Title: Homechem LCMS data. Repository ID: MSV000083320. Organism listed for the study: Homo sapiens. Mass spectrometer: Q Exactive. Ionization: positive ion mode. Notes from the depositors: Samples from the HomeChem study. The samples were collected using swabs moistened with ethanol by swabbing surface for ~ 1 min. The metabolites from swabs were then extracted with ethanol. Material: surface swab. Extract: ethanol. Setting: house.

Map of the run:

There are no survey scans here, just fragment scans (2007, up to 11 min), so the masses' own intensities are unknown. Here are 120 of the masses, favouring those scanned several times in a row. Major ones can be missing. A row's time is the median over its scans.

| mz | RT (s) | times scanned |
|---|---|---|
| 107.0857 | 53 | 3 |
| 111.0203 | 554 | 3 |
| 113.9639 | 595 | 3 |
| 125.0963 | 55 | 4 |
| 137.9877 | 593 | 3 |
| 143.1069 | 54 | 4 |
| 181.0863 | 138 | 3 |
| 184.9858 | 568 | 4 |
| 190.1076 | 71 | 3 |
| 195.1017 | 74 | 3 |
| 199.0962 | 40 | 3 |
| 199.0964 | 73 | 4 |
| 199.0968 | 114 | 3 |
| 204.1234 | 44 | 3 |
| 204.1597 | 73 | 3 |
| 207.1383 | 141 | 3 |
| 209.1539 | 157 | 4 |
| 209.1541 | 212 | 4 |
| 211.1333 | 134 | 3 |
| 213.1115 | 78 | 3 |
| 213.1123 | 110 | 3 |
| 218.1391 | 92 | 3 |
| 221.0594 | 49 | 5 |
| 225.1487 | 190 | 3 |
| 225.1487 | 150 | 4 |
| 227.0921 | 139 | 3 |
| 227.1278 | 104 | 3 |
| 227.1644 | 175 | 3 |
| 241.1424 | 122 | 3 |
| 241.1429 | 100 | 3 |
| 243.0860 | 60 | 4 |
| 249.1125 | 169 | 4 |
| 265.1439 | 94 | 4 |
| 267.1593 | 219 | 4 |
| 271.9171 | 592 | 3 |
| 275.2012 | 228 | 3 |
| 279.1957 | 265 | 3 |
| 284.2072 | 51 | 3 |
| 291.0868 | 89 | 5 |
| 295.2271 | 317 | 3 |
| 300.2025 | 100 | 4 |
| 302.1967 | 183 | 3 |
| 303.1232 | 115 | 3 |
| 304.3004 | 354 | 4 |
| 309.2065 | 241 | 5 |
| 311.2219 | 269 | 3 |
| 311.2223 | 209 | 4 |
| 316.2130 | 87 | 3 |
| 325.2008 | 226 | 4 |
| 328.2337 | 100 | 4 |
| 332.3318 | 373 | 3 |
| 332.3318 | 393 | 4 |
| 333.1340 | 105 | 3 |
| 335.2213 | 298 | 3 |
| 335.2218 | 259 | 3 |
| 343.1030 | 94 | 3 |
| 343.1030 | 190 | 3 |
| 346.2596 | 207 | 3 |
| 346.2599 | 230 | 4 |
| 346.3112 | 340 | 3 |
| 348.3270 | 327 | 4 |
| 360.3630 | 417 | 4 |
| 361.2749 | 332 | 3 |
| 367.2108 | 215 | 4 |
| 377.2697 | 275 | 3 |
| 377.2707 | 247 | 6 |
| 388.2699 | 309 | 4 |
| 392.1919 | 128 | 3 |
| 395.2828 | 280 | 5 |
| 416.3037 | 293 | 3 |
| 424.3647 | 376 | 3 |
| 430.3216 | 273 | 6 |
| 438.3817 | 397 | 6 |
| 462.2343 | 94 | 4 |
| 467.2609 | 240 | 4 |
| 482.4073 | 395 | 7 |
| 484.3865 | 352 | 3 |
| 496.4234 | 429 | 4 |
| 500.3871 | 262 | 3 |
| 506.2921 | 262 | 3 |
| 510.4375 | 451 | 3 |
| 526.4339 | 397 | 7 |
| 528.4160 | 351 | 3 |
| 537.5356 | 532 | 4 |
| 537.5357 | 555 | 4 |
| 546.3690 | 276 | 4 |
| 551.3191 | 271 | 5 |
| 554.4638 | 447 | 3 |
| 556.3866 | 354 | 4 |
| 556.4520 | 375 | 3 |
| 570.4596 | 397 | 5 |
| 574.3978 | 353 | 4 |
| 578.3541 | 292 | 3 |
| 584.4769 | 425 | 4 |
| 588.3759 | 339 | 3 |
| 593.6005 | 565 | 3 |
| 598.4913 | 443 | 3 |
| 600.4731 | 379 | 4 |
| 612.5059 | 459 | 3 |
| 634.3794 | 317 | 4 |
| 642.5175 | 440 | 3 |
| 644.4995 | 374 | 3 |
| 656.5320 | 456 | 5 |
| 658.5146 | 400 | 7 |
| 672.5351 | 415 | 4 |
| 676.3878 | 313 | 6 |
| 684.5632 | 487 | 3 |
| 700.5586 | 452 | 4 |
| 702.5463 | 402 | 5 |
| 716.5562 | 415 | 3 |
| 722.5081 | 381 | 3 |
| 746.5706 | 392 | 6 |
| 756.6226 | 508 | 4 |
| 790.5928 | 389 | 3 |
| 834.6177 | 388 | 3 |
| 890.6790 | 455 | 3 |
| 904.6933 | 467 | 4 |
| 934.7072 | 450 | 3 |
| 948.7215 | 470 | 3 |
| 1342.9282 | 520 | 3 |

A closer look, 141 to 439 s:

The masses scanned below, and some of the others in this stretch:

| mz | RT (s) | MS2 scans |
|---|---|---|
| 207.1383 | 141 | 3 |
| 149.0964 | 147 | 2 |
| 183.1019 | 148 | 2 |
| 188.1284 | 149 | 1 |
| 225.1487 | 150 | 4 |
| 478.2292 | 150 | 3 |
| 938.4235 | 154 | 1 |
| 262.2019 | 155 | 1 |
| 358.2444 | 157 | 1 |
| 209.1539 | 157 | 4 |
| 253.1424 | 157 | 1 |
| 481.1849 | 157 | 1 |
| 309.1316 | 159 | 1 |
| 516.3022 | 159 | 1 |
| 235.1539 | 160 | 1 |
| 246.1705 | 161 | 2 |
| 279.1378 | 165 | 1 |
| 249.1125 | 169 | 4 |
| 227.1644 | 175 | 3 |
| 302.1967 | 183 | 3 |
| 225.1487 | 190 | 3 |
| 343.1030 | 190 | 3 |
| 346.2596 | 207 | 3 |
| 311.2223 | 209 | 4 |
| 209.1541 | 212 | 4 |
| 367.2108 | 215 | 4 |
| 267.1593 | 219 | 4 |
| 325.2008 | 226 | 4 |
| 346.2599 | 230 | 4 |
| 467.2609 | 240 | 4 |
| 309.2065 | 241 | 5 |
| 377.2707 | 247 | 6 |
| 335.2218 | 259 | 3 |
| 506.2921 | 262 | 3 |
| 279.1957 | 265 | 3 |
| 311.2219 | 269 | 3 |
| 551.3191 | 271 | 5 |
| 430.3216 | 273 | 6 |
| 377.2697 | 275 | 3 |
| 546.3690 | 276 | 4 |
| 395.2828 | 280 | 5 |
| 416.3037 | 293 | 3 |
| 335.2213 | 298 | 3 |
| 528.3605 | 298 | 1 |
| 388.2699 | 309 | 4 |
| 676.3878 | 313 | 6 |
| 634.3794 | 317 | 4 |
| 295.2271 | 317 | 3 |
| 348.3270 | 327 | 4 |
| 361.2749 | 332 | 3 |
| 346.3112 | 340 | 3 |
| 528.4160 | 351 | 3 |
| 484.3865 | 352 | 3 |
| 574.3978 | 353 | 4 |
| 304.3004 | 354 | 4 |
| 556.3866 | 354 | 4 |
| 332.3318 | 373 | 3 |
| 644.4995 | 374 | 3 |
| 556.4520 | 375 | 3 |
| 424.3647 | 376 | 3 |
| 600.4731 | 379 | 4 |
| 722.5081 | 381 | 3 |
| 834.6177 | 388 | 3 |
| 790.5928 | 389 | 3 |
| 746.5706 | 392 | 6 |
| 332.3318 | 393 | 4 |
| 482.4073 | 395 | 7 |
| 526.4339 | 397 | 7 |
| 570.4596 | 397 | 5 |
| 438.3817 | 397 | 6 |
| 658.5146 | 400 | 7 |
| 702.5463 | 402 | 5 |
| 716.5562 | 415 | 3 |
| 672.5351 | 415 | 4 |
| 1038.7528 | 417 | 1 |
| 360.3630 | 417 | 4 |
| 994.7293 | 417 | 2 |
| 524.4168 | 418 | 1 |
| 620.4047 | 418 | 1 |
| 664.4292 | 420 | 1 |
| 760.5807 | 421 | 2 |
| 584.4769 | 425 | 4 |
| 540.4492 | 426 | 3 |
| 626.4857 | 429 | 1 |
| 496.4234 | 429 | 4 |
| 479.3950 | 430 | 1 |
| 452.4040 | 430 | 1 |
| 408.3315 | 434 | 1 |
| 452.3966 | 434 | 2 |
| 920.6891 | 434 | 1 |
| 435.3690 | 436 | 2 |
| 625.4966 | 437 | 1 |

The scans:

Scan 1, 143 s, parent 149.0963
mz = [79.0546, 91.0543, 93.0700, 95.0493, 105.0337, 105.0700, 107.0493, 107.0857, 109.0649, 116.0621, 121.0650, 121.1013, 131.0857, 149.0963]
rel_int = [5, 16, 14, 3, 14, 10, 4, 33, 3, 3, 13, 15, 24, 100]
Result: Composition C10H13O+; not identified further.
Annotated peaks: 149.0963: C10H13O+ precursor; 131.0857: C10H11+; 121.1013: C9H13+; 121.0650: C8H9O+; 116.0621: C9H8+•; 109.0649: C7H9O+; 107.0857: C8H11+; 107.0493: C7H7O+; 105.0700: C8H9+; 105.0337: C7H5O+; 95.0493: C6H7O+; 93.0700: C7H9+; 91.0543: C7H7+; 79.0546: C6H7+

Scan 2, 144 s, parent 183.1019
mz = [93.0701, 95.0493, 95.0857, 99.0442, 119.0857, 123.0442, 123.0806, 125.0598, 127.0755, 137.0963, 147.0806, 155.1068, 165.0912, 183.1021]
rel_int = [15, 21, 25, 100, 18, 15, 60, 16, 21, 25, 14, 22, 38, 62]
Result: Composition C10H15O3+; not identified further.
Annotated peaks: 183.1021: C10H15O3+ precursor; 165.0912: C10H13O2+; 155.1068: C9H15O2+; 147.0806: C10H11O+; 137.0963: C9H13O+; 127.0755: C7H11O2+; 125.0598: C7H9O2+; 123.0806: C8H11O+; 123.0442: C7H7O2+; 119.0857: C9H11+; 99.0442: C5H7O2+; 95.0857: C7H11+; 95.0493: C6H7O+; 93.0701: C7H9+

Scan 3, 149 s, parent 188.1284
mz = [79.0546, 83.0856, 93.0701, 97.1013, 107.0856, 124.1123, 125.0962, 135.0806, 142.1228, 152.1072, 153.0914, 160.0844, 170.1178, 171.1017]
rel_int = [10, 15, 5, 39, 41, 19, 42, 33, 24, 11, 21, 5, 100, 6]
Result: [M+H]+ of C9H17NO3; best candidate, uncertain: 9-amino-9-oxononanoic acid, NC(=O)CCCCCCCC(=O)O. Class: Fatty Acyls.
Ranked candidates for C9H17NO3 [M+H]+: 9-amino-9-oxononanoic acid, NC(=O)CCCCCCCC(=O)O 0.53; 8-amino-7-oxononanoic acid, CC(N)C(=O)CCCCCC(=O)O 0.07; 8-amino-2-methyl-8-oxooctanoic acid, CC(CCCCCC(N)=O)C(=O)O 0.05; other 0.35
Annotated peaks: 171.1017: C9H15O3+; 170.1178: C9H16NO2+; 153.0914: C9H13O2+; 152.1072: C9H14NO+; 142.1228: C8H16NO+; 135.0806: C9H11O+; 125.0962: C8H13O+; 124.1123: C8H14N+; 107.0856: C8H11+; 97.1013: C7H13+; 93.0701: C7H9+; 83.0856: C6H11+; 79.0546: C6H7+

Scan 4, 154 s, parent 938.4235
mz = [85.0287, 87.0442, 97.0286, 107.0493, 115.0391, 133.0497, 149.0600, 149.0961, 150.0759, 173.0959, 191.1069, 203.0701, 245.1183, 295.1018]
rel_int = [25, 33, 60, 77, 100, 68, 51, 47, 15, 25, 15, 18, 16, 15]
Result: Best ion formula, uncertain: C42H68NO22+.
Annotated peaks: 295.1018: C11H19O9+; 245.1183: C15H17O3+; 203.0701: C12H11O3+; 191.1069: C12H15O2+; 173.0959: C12H13O+; 150.0759: C5H12NO4+; 149.0961: C10H13O+; 149.0600: C9H9O2+; 133.0497: C5H9O4+; 115.0391: C5H7O3+; 107.0493: C7H7O+; 97.0286: C5H5O2+; 87.0442: C4H7O2+; 85.0287: C4H5O2+

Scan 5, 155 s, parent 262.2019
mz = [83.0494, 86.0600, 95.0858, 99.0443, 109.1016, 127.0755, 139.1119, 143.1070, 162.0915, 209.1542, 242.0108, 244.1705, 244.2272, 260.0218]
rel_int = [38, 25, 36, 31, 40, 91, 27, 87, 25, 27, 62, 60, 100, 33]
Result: Best ion formula, uncertain: C13H28NO4+. This scan alone may not settle the call.
Annotated peaks: 209.1542: C13H21O2+; 143.1070: C8H15O2+; 139.1119: C9H15O+; 127.0755: C7H11O2+; 109.1016: C8H13+; 99.0443: C5H7O2+; 95.0858: C7H11+; 86.0600: C4H8NO+; 83.0494: C5H7O+

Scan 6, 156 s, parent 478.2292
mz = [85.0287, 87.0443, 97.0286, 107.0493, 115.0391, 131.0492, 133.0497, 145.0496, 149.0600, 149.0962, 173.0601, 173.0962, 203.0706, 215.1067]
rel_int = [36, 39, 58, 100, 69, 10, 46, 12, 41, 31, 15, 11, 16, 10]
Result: C21H32O11, [M+NH4]+, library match (level 2). SMILES CC(CCc1ccc(O)cc1)OC1OC(COC2OCC(O)(CO)C2O)C(O)C(O)C1O Regioisomers cannot be ruled out by MS2. Compound class: Lipids and lipid-like molecules > Fatty Acyls.
Annotated peaks: 215.1067: C14H15O2+; 203.0706: C12H11O3+; 173.0962: C12H13O+; 173.0601: C11H9O2+; 149.0962: C10H13O+; 149.0600: C9H9O2+; 145.0496: C6H9O4+; 133.0497: C5H9O4+; 131.0492: C9H7O+; 115.0391: C5H7O3+; 107.0493: C7H7O+; 97.0286: C5H5O2+; 87.0443: C4H7O2+; 85.0287: C4H5O2+

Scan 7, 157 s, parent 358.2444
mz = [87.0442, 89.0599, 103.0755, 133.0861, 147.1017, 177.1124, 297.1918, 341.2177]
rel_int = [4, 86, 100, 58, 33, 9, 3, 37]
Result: [M+NH4]+ of C15H32O8, probably COCCOCCOCCOCCOCCOCCOCCO. Class: Organooxygen compounds.
Ranked candidates for C15H32O8 [M+NH4]+: COCCOCCOCCOCCOCCOCCOCCO 0.76; other 0.24
Annotated peaks: 341.2177: C15H33O8+; 177.1124: C8H17O4+; 147.1017: C7H15O3+ (*CCOCCOCCOC); 133.0861: C6H13O3+; 103.0755: C5H11O2+ (*CCOCCOC); 89.0599: C4H9O2+; 87.0442: C4H7O2+

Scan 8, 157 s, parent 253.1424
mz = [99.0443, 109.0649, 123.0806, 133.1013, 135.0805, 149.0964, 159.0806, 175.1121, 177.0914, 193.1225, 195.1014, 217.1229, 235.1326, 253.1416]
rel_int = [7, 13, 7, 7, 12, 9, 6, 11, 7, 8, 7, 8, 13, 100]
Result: Best ion formula, uncertain: C12H22NaO4+. This spectrum alone may not be enough to confirm it.
Annotated peaks: 253.1416: C12H22NaO4+ precursor; 193.1225: C12H17O2+; 175.1121: C12H15O+; 149.0964: C10H13O+; 135.0805: C9H11O+; 133.1013: C10H13+; 123.0806: C8H11O+; 109.0649: C7H9O+; 99.0443: C5H7O2+

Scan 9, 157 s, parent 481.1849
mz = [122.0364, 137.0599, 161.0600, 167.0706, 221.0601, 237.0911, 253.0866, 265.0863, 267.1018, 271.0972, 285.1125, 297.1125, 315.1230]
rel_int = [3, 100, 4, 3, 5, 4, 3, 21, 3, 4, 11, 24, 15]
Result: Best ion formula, uncertain: C27H29O8+.
Annotated peaks: 315.1230: C18H19O5+; 297.1125: C18H17O4+; 285.1125: C17H17O4+; 265.0863: C17H13O3+; 221.0601: C15H9O2+; 161.0600: C10H9O2+; 137.0599: C8H9O2+

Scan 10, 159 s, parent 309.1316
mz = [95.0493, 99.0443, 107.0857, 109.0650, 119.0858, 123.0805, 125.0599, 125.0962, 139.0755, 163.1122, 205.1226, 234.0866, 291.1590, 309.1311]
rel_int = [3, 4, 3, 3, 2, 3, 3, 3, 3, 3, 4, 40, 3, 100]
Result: [M+Na]+ of C14H22O6; best candidate, uncertain: COc1cc(CCCO)cc(OC)c1OC(CO)CO. Class: Benzene and substituted derivatives.
Ranked candidates for C14H22O6 [M+Na]+: COc1cc(CCCO)cc(OC)c1OC(CO)CO 0.52; other 0.48
Annotated peaks: 309.1311: C14H22NaO6+ precursor; 234.0866: C11H15NaO4+•; 205.1226: C13H17O2+; 163.1122: C11H15O+; 139.0755: C8H11O2+; 125.0962: C8H13O+; 125.0599: C7H9O2+; 123.0805: C8H11O+; 119.0858: C9H11+; 109.0650: C7H9O+; 107.0857: C8H11+; 99.0443: C5H7O2+; 95.0493: C6H7O+

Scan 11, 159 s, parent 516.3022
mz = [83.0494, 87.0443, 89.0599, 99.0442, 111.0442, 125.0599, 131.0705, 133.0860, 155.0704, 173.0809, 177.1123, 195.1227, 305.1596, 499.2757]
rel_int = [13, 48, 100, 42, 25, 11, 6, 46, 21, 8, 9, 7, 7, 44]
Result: Best ion formula, uncertain: C22H46NO12+.
Ranked candidates for C22H42O12 [M+NH4]+: OCCOCCOCCOCCOC1COC2C(OCCOCCOCCOCCO)COC12 0.28; O=C(CCCCC(=O)OCCOCCOCCOCCO)OCCOCCOCCOCCO 0.06; OCCOCCOCCOCCOCCOC1COC2C(OCCOCCOCCO)COC12 (in silico) 0.03; other 0.63
Annotated peaks: 499.2757: C22H43O12+; 195.1227: C8H19O5+; 177.1123: C8H17O4+; 173.0809: C8H13O4+; 155.0704: C8H11O3+; 133.0860: C6H13O3+; 131.0705: C6H11O3+; 125.0599: C7H9O2+; 111.0442: C6H7O2+; 99.0442: C5H7O2+; 89.0599: C4H9O2+; 87.0443: C4H7O2+; 83.0494: C5H7O+

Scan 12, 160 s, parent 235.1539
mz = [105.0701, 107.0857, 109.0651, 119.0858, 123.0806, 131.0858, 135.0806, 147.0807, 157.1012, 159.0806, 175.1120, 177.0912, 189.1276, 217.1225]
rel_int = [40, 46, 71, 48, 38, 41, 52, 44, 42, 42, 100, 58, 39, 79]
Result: Composition C11H23O5+; not identified further. This scan alone may not settle the call.
Annotated peaks: 147.0807: C10H11O+; 135.0806: C9H11O+; 131.0858: C10H11+; 123.0806: C8H11O+; 119.0858: C9H11+; 109.0651: C7H9O+; 107.0857: C8H11+; 105.0701: C8H9+

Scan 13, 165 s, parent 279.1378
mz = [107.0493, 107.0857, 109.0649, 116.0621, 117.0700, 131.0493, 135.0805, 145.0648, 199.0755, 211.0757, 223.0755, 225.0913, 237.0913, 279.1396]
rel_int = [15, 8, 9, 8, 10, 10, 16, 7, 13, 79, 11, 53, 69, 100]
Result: Likely formula C19H18O2 ([M+H]+, ion C19H19O2+).
Ranked candidates: Oc1ccc2cc1Oc1ccc(cc1)CCC=CC=CC2 as [M+H]+ 0.26; Oc1ccc2cc1Oc1ccc(cc1)CCC=CC(O)CC2 as [M+H-H2O]+ 0.04; other 0.70
Annotated peaks: 279.1396: C19H19O2+ precursor; 237.0913: C16H13O2+; 225.0913: C15H13O2+; 223.0755: C15H11O2+; 211.0757: C14H11O2+; 199.0755: C13H11O2+; 145.0648: C10H9O+; 135.0805: C9H11O+; 131.0493: C9H7O+; 117.0700: C9H9+; 109.0649: C7H9O+; 107.0857: C8H11+; 107.0493: C7H7O+

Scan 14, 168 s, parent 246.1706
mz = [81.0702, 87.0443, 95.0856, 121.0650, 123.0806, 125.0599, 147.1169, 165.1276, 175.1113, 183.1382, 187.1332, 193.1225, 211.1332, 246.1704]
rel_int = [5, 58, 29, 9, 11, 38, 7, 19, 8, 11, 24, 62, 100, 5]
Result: Likely formula C12H20O4 ([M+NH4]+, ion C12H24NO4+).
Annotated peaks: 246.1704: C12H24NO4+ precursor; 211.1332: C12H19O3+; 193.1225: C12H17O2+; 187.1332: C10H19O3+; 183.1382: C11H19O2+; 175.1113: C12H15O+; 165.1276: C11H17O+; 147.1169: C11H15+; 125.0599: C7H9O2+; 123.0806: C8H11O+; 121.0650: C8H9O+; 95.0856: C7H11+; 87.0443: C4H7O2+; 81.0702: C6H9+

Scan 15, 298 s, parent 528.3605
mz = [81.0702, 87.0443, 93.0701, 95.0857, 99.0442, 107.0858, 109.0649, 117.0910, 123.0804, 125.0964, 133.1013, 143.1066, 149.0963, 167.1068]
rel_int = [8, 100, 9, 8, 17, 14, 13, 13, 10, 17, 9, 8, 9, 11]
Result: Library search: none. Tentative formulas, best first: C32H51NO3P+ 0.12. Fragments with one fitting formula: 149.0963 C10H13O+, 143.1066 C8H15O2+, 133.1013 C10H13+, 125.0964 C8H13O+, 123.0804 C8H11O+, 117.0910 C6H13O2+, 109.0649 C7H9O+, 107.0858 C8H11+, 99.0442 C5H7O2+, 95.0857 C7H11+, 93.0701 C7H9+, 87.0443 C4H7O2+, 81.0702 C6H9+.

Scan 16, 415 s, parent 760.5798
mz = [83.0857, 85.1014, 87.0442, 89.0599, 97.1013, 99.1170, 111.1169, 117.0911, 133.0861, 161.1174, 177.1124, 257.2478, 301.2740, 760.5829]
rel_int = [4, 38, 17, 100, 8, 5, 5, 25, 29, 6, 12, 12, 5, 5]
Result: [M+NH4]+ of C38H78O13; a weak lead is CCCCCCCCCCCCCCOCCOCCOCCOCCOCCOCCOCCOCCOCCOCCOCCOCCO or something close to it. Class: Organooxygen compounds.
Annotated peaks: 760.5829: C38H82NO13+ precursor; 301.2740: C18H37O3+; 257.2478: C16H33O2+; 177.1124: C8H17O4+; 161.1174: C8H17O3+; 133.0861: C6H13O3+; 117.0911: C6H13O2+; 111.1169: C8H15+; 99.1170: C7H15+; 97.1013: C7H13+; 89.0599: C4H9O2+; 87.0442: C4H7O2+; 85.1014: C6H13+; 83.0857: C6H11+

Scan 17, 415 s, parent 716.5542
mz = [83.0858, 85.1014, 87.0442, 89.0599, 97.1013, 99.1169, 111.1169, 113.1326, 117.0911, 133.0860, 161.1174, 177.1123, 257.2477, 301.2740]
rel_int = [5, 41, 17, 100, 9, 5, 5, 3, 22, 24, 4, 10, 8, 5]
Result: Likely formula C36H74O12 ([M+NH4]+, ion C36H78NO12+).
Ranked candidates for C36H74O12 [M+NH4]+: CCCCCCCCCCOCC(C)OCC(C)OCC(C)OCC(C)OCCOCCOCCOCCOCCOCCOCCO (in silico) 0.18; other 0.82
Annotated peaks: 301.2740: C18H37O3+; 257.2477: C16H33O2+; 177.1123: C8H17O4+; 161.1174: C8H17O3+; 133.0860: C6H13O3+; 117.0911: C6H13O2+; 111.1169: C8H15+; 99.1169: C7H15+; 97.1013: C7H13+; 89.0599: C4H9O2+; 87.0442: C4H7O2+; 85.1014: C6H13+; 83.0858: C6H11+

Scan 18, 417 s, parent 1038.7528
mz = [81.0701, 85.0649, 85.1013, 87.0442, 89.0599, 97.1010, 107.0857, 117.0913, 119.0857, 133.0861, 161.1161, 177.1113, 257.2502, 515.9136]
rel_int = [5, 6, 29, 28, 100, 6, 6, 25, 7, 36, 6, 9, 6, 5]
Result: Best ion formula, uncertain: C51H108NO19+.
Ranked candidates for C51H104O19 [M+NH4]+: CCCCCCCCCCCCCCCOCCOCCOCCOCCOCCOCCOCCOCCOCCOCCOCCOCCOCCOCCOCCOCCOCCOCCO 0.19; CCCCCCCCCCCCCOCC(C)OCC(C)OCCOCCOCCOCCOCCOCCOCCOCCOCCOCCOCCOCCOCCOCCOCCOCCO (in silico) 0.03; CCCCCCCCCCCCCOCCOCCOCCOCCOCCOCCOCCOCCOCCOCCOCCOCCOCCOCCOCCOCCOCCOCCOCC (in silico) 0.03; other 0.75
Annotated peaks: 133.0861: C6H13O3+; 119.0857: C9H11+; 117.0913: C6H13O2+; 107.0857: C8H11+; 97.1010: C7H13+; 89.0599: C4H9O2+; 87.0442: C4H7O2+; 85.1013: C6H13+; 85.0649: C5H9O+; 81.0701: C6H9+

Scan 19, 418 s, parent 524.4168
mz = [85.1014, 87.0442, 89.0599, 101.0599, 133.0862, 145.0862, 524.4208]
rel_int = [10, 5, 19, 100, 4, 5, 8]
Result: Best ion formula, uncertain: C27H58NO8+.
Annotated peaks: 524.4208: C27H58NO8+ precursor; 145.0862: C7H13O3+; 101.0599: C5H9O2+; 87.0442: C4H7O2+; 85.1014: C6H13+

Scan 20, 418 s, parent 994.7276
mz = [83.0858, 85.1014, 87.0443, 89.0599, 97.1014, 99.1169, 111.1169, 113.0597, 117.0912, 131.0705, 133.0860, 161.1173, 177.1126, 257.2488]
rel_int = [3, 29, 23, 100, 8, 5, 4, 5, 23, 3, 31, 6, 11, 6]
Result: Likely formula C49H100O18 ([M+NH4]+, ion C49H104NO18+).
Ranked candidates for C49H100O18 [M+NH4]+: CCCCCCCCCCCCCCCOCCOCCOCCOCCOCCOCCOCCOCCOCCOCCOCCOCCOCCOCCOCCOCCOCCO 0.44; other 0.56
Annotated peaks: 257.2488: C16H33O2+; 177.1126: C8H17O4+; 161.1173: C8H17O3+; 133.0860: C6H13O3+; 117.0912: C6H13O2+; 113.0597: C6H9O2+; 111.1169: C8H15+; 99.1169: C7H15+; 97.1014: C7H13+; 89.0599: C4H9O2+; 87.0443: C4H7O2+; 85.1014: C6H13+

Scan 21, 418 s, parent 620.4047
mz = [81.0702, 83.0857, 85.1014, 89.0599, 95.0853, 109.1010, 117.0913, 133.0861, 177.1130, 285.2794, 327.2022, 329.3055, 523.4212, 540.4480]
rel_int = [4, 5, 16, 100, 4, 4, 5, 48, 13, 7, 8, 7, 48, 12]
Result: [M+NH4]+ of C28H58O11S; probably CCCCCCCCCCCCCCOCCOCCOCCOCCOCCOCCOCCOS(=O)(=O)O or a near isomer. Class: Organic sulfuric acids and derivatives.
Annotated peaks: 523.4212: C28H59O8+; 329.3055: C20H41O3+; 327.2022: C14H31O8+; 285.2794: C18H37O2+; 177.1130: C8H17O4+; 133.0861: C6H13O3+; 117.0913: C6H13O2+; 89.0599: C4H9O2+; 85.1014: C6H13+; 83.0857: C6H11+

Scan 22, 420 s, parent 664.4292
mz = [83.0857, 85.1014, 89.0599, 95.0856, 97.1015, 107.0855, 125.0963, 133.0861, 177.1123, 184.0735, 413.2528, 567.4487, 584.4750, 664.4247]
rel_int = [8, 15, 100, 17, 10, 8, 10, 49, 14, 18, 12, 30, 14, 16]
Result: [M+NH4]+ of C30H62O12S; a weak lead is CCCCCCCCCCCCCCOCCOCCOCCOCCOCCOCCOCCOCCOS(=O)(=O)O or something close to it. This scan alone may not settle the call.
Annotated peaks: 664.4247: C30H66NO12S+ precursor; 567.4487: C30H63O9+; 177.1123: C8H17O4+; 133.0861: C6H13O3+; 125.0963: C8H13O+; 107.0855: C8H11+; 97.1015: C7H13+; 95.0856: C7H11+; 89.0599: C4H9O2+; 85.1014: C6H13+; 83.0857: C6H11+

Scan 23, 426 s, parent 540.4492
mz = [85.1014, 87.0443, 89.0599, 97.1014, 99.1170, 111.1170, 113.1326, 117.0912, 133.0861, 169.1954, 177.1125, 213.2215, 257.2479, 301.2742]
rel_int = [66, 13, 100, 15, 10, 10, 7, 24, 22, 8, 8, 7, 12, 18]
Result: [M+NH4]+ of C28H58O8; a weak lead is CCCCCCCCCCCCCCOCCOCCOCCOCCOCCOCCOCCO or something close to it. Class: Organooxygen compounds.
Ranked candidates for C28H58O8 [M+NH4]+: CCCCCCCCCCCCCCOCCOCCOCCOCCOCCOCCOCCO 0.16; CCCCCCCCCCCCOCC(C)OCC(C)OCCOCCOCCOCCOCCO 0.06; other 0.78
Annotated peaks: 257.2479: C16H33O2+; 213.2215: C14H29O+; 169.1954: C12H25+; 117.0912: C6H13O2+; 113.1326: C8H17+; 111.1170: C8H15+; 99.1170: C7H15+; 97.1014: C7H13+; 87.0443: C4H7O2+; 85.1014: C6H13+

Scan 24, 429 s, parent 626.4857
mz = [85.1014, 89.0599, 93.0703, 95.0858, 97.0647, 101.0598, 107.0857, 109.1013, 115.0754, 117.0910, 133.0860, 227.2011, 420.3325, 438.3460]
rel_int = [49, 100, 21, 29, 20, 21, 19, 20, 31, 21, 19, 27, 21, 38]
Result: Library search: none. No formula scored well. Fragments with one fitting formula: 133.0860 C6H13O3+, 117.0910 C6H13O2+, 115.0754 C6H11O2+, 109.1013 C8H13+, 107.0857 C8H11+, 101.0598 C5H9O2+, 97.0647 C6H9O+, 95.0858 C7H11+, 93.0703 C7H9+, 89.0599 C4H9O2+, 85.1014 C6H13+.

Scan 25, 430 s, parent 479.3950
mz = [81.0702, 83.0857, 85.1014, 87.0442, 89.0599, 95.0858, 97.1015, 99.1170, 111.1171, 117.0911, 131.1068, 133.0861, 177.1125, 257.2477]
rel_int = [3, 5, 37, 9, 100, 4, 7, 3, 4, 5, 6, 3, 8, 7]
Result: [M+H]+ of C26H54O7; a weak lead is 3,6,9,12,15,18-Hexaoxadotriacontan-1-ol, CCCCCCCCCCCCCCOCCOCCOCCOCCOCCOCCO or something close to it. Class: Organooxygen compounds.
Annotated peaks: 257.2477: C16H33O2+; 131.1068: C7H15O2+; 117.0911: C6H13O2+; 97.1015: C7H13+; 95.0858: C7H11+; 87.0442: C4H7O2+; 85.1014: C6H13+; 83.0857: C6H11+

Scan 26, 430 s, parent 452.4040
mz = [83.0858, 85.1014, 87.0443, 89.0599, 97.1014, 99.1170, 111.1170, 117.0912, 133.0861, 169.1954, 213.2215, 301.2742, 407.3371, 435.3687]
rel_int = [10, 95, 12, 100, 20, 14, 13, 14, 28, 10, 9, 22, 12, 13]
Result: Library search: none. No formula scored well. Fragments with one fitting formula: 169.1954 C12H25+, 133.0861 C6H13O3+, 117.0912 C6H13O2+, 111.1170 C8H15+, 99.1170 C7H15+, 97.1014 C7H13+, 89.0599 C4H9O2+, 87.0443 C4H7O2+, 85.1014 C6H13+, 83.0858 C6H11+.

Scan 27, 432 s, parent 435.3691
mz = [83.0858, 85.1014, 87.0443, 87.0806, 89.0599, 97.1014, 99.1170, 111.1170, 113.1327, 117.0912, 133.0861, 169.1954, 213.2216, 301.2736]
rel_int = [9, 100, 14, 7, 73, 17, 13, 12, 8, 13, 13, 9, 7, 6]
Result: [M+H]+ of C24H50O6; a weak lead is CCCCCCCCCCCCCCOCCOCCOCCOCCOCCO or something close to it. Class: Organooxygen compounds.
Annotated peaks: 301.2736: C18H37O3+; 213.2216: C14H29O+; 169.1954: C12H25+; 117.0912: C6H13O2+; 113.1327: C8H17+; 111.1170: C8H15+; 99.1170: C7H15+; 97.1014: C7H13+; 87.0806: C5H11O+; 87.0443: C4H7O2+; 85.1014: C6H13+; 83.0858: C6H11+

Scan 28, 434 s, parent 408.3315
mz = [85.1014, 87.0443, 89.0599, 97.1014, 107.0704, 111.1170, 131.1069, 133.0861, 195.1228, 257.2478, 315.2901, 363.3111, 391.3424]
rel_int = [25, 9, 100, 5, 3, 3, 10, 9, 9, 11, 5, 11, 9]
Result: [M+NH4]+ of C21H42O6; a weak lead is 2-[2-[2-(2-dodecoxyethoxy)ethoxy]ethoxy]ethyl formate, CCCCCCCCCCCCOCCOCCOCCOCCOC=O or something close to it. Class: Carboxylic acids and derivatives.
Annotated peaks: 363.3111: C20H43O5+; 315.2901: C19H39O3+; 257.2478: C16H33O2+; 195.1228: C8H19O5+; 131.1069: C7H15O2+; 97.1014: C7H13+; 87.0443: C4H7O2+; 85.1014: C6H13+

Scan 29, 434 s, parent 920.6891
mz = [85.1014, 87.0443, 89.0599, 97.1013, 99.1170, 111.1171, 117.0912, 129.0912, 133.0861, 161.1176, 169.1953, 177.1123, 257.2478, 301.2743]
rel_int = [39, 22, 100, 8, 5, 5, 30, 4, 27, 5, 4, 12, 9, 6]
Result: [M+NH4]+ of C46H94O16; a weak lead is CCCCCCCCCCCCCCCCOCCOCCOCCOCCOCCOCCOCCOCCOCCOCCOCCOCCOCCOCCOCCO or something close to it. Class: Organooxygen compounds.
Ranked candidates for C46H94O16 [M+NH4]+: CCCCCCCCCCCCCCCCOCCOCCOCCOCCOCCOCCOCCOCCOCCOCCOCCOCCOCCOCCOCCO 0.37; other 0.63
Annotated peaks: 301.2743: C18H37O3+; 257.2478: C16H33O2+; 177.1123: C8H17O4+; 161.1176: C8H17O3+; 133.0861: C6H13O3+; 117.0912: C6H13O2+; 111.1171: C8H15+; 99.1170: C7H15+; 97.1013: C7H13+; 89.0599: C4H9O2+; 87.0443: C4H7O2+; 85.1014: C6H13+

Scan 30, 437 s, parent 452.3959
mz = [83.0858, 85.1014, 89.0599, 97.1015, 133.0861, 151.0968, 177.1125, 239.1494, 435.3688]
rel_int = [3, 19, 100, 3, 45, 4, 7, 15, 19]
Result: Appears at about the same time as scan 27, and together they fit one molecule, C24H50O6, as [M+H]+ there and [M+NH4]+ here. [M+NH4]+ of C24H50O6; probably CCCCCCCCCCCCCCOCCOCCOCCOCCOCCO or a near isomer. Class: Organooxygen compounds.
Annotated peaks: 435.3688: C24H51O6+; 239.1494: C10H23O6+; 85.1014: C6H13+

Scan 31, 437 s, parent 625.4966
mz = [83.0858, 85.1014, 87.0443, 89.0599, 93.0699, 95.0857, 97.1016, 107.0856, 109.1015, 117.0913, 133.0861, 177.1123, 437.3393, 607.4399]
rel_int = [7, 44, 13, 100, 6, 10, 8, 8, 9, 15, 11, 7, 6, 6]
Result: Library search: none. No formula scored well. Fragments with one fitting formula: 133.0861 C6H13O3+, 117.0913 C6H13O2+, 109.1015 C8H13+, 107.0856 C8H11+, 97.1016 C7H13+, 95.0857 C7H11+, 93.0699 C7H9+, 89.0599 C4H9O2+, 87.0443 C4H7O2+, 85.1014 C6H13+, 83.0858 C6H11+.

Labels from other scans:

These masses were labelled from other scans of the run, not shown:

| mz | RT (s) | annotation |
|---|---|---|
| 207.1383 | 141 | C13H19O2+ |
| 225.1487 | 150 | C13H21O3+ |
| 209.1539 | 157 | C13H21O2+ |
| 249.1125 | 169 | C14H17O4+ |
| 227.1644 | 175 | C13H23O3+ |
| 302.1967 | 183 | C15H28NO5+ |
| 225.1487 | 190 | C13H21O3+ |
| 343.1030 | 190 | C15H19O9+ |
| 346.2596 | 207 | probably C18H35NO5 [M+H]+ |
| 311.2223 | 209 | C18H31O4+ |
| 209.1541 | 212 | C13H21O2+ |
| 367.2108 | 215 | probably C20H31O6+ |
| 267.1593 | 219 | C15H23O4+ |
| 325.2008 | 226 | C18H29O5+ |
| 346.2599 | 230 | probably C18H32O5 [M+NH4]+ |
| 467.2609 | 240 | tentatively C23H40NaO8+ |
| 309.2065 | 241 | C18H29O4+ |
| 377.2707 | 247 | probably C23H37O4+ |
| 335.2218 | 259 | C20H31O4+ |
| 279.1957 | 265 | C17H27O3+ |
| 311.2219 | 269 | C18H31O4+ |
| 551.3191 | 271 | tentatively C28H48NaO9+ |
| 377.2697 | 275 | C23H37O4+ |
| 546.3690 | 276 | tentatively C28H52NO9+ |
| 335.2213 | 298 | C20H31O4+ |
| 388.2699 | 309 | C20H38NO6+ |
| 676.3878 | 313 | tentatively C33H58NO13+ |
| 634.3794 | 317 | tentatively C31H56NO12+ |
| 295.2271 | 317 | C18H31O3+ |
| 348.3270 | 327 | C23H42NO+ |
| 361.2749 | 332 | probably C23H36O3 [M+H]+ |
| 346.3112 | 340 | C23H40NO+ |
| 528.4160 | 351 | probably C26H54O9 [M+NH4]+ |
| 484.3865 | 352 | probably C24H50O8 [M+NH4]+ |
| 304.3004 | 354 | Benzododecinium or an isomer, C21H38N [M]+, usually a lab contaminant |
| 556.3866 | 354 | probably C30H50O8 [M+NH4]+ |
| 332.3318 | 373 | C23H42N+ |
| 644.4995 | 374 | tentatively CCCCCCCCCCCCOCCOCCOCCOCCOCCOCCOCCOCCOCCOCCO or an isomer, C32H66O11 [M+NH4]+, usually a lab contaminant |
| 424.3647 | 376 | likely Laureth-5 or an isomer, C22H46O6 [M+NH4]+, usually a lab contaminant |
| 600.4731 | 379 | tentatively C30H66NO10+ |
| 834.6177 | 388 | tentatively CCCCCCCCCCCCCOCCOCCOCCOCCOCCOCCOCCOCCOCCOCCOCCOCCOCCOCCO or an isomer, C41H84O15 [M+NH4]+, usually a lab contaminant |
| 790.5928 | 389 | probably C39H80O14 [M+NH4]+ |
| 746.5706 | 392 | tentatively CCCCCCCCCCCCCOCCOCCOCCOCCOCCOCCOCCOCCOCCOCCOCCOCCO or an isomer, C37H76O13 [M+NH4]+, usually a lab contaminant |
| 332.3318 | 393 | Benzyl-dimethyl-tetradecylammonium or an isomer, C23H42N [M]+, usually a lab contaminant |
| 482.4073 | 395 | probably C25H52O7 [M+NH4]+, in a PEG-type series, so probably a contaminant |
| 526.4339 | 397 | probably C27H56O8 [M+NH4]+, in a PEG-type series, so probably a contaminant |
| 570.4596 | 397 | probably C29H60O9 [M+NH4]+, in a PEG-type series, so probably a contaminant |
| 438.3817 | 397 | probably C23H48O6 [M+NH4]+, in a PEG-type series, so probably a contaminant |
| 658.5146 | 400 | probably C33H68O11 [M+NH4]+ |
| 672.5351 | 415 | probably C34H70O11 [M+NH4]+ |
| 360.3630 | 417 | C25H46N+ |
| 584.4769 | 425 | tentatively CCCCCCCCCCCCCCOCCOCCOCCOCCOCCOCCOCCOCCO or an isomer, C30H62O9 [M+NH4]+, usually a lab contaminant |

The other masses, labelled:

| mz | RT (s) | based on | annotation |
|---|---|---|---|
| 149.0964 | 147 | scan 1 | C10H13O+ |
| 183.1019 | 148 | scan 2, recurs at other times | C10H15O3+ (perhaps background, or a peak's tail) |
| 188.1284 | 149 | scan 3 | tentatively 9-amino-9-oxononanoic acid, C9H17NO3 [M+H]+ |
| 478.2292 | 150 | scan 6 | putatively CC(CCc1ccc(O)cc1)OC1OC(COC2OCC(O)(CO)C2O)C(O)C(O)C1O or an isomer, C21H32O11 [M+NH4]+ |
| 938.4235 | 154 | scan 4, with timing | probably [2M+NH4]+ of the molecule that gives 478.2292 (C21H32O11) |
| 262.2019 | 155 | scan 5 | tentatively C13H28NO4+ |
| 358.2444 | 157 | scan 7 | likely COCCOCCOCCOCCOCCOCCOCCO, C15H32O8 [M+NH4]+, usually a lab contaminant |
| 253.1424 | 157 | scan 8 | tentatively C12H22NaO4+ |
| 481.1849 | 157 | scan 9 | tentatively C27H29O8+ |
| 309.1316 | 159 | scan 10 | tentatively COc1cc(CCCO)cc(OC)c1OC(CO)CO, C14H22O6 [M+Na]+ |
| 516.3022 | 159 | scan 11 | tentatively C22H46NO12+, in a PEG-type series, so probably a contaminant |
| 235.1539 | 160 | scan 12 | probably C11H23O5+ |
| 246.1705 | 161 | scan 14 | probably C12H20O4 [M+NH4]+ |
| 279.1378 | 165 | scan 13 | probably C19H18O2 [M+H]+ |
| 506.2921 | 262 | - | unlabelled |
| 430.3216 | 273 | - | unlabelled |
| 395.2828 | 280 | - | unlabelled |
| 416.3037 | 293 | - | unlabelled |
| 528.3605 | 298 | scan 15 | unlabelled |
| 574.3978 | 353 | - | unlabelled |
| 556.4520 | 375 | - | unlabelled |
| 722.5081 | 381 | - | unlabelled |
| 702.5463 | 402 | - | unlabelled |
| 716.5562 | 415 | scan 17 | probably C36H74O12 [M+NH4]+, in a PEG-type series, so probably a contaminant |
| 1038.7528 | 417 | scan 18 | tentatively C51H108NO19+, in a PEG-type series, so probably a contaminant |
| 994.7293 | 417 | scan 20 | probably C49H100O18 [M+NH4]+, in a PEG-type series, so probably a contaminant |
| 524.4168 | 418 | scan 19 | tentatively C27H58NO8+ |
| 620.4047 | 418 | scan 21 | likely CCCCCCCCCCCCCCOCCOCCOCCOCCOCCOCCOCCOS(=O)(=O)O or an isomer, C28H58O11S [M+NH4]+, usually a lab contaminant |
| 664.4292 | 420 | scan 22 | tentatively CCCCCCCCCCCCCCOCCOCCOCCOCCOCCOCCOCCOCCOS(=O)(=O)O or an isomer, C30H62O12S [M+NH4]+, usually a lab contaminant |
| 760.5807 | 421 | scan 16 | tentatively CCCCCCCCCCCCCCOCCOCCOCCOCCOCCOCCOCCOCCOCCOCCOCCOCCO or an isomer, C38H78O13 [M+NH4]+, usually a lab contaminant |
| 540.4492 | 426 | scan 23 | tentatively CCCCCCCCCCCCCCOCCOCCOCCOCCOCCOCCOCCO or an isomer, C28H58O8 [M+NH4]+, usually a lab contaminant |
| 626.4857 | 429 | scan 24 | unlabelled |
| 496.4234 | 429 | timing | probably [M+NH4]+ of the molecule that gives 479.3950 (tentatively 3,6,9,12,15,18-Hexaoxadotriacontan-1-ol or an isomer), usually a lab contaminant |
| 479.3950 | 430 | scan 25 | tentatively 3,6,9,12,15,18-Hexaoxadotriacontan-1-ol or an isomer, C26H54O7 [M+H]+, usually a lab contaminant |
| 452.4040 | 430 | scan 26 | unlabelled |
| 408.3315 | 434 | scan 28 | tentatively 2-[2-[2-(2-dodecoxyethoxy)ethoxy]ethoxy]ethyl formate or an isomer, C21H42O6 [M+NH4]+, usually a lab contaminant |
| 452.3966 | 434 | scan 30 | likely CCCCCCCCCCCCCCOCCOCCOCCOCCOCCO or an isomer, C24H50O6 [M+NH4]+, usually a lab contaminant |
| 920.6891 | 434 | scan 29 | tentatively CCCCCCCCCCCCCCCCOCCOCCOCCOCCOCCOCCOCCOCCOCCOCCOCCOCCOCCOCCOCCO or an isomer, C46H94O16 [M+NH4]+, usually a lab contaminant |
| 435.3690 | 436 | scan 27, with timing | probably [M+H]+ of the molecule that gives 452.3966 (likely CCCCCCCCCCCCCCOCCOCCOCCOCCOCCO or an isomer), usually a lab contaminant |
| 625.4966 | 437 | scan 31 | unlabelled |

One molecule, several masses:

- At 150 s, 2 masses probably come from one molecule, putatively CC(CCc1ccc(O)cc1)OC1OC(COC2OCC(O)(CO)C2O)C(O)C(O)C1O or an isomer (C21H32O11): 478.2292 [M+NH4]+ and 938.4235 [2M+NH4]+.
- At 430 s, 2 masses probably come from one molecule, tentatively 3,6,9,12,15,18-Hexaoxadotriacontan-1-ol or an isomer (C26H54O7), usually a lab contaminant: 479.3950 [M+H]+ and 496.4234 [M+NH4]+.
- At 434 s, 2 masses probably come from one molecule, likely CCCCCCCCCCCCCCOCCOCCOCCOCCOCCO or an isomer (C24H50O6), usually a lab contaminant: 452.3966 [M+NH4]+ and 435.3690 [M+H]+.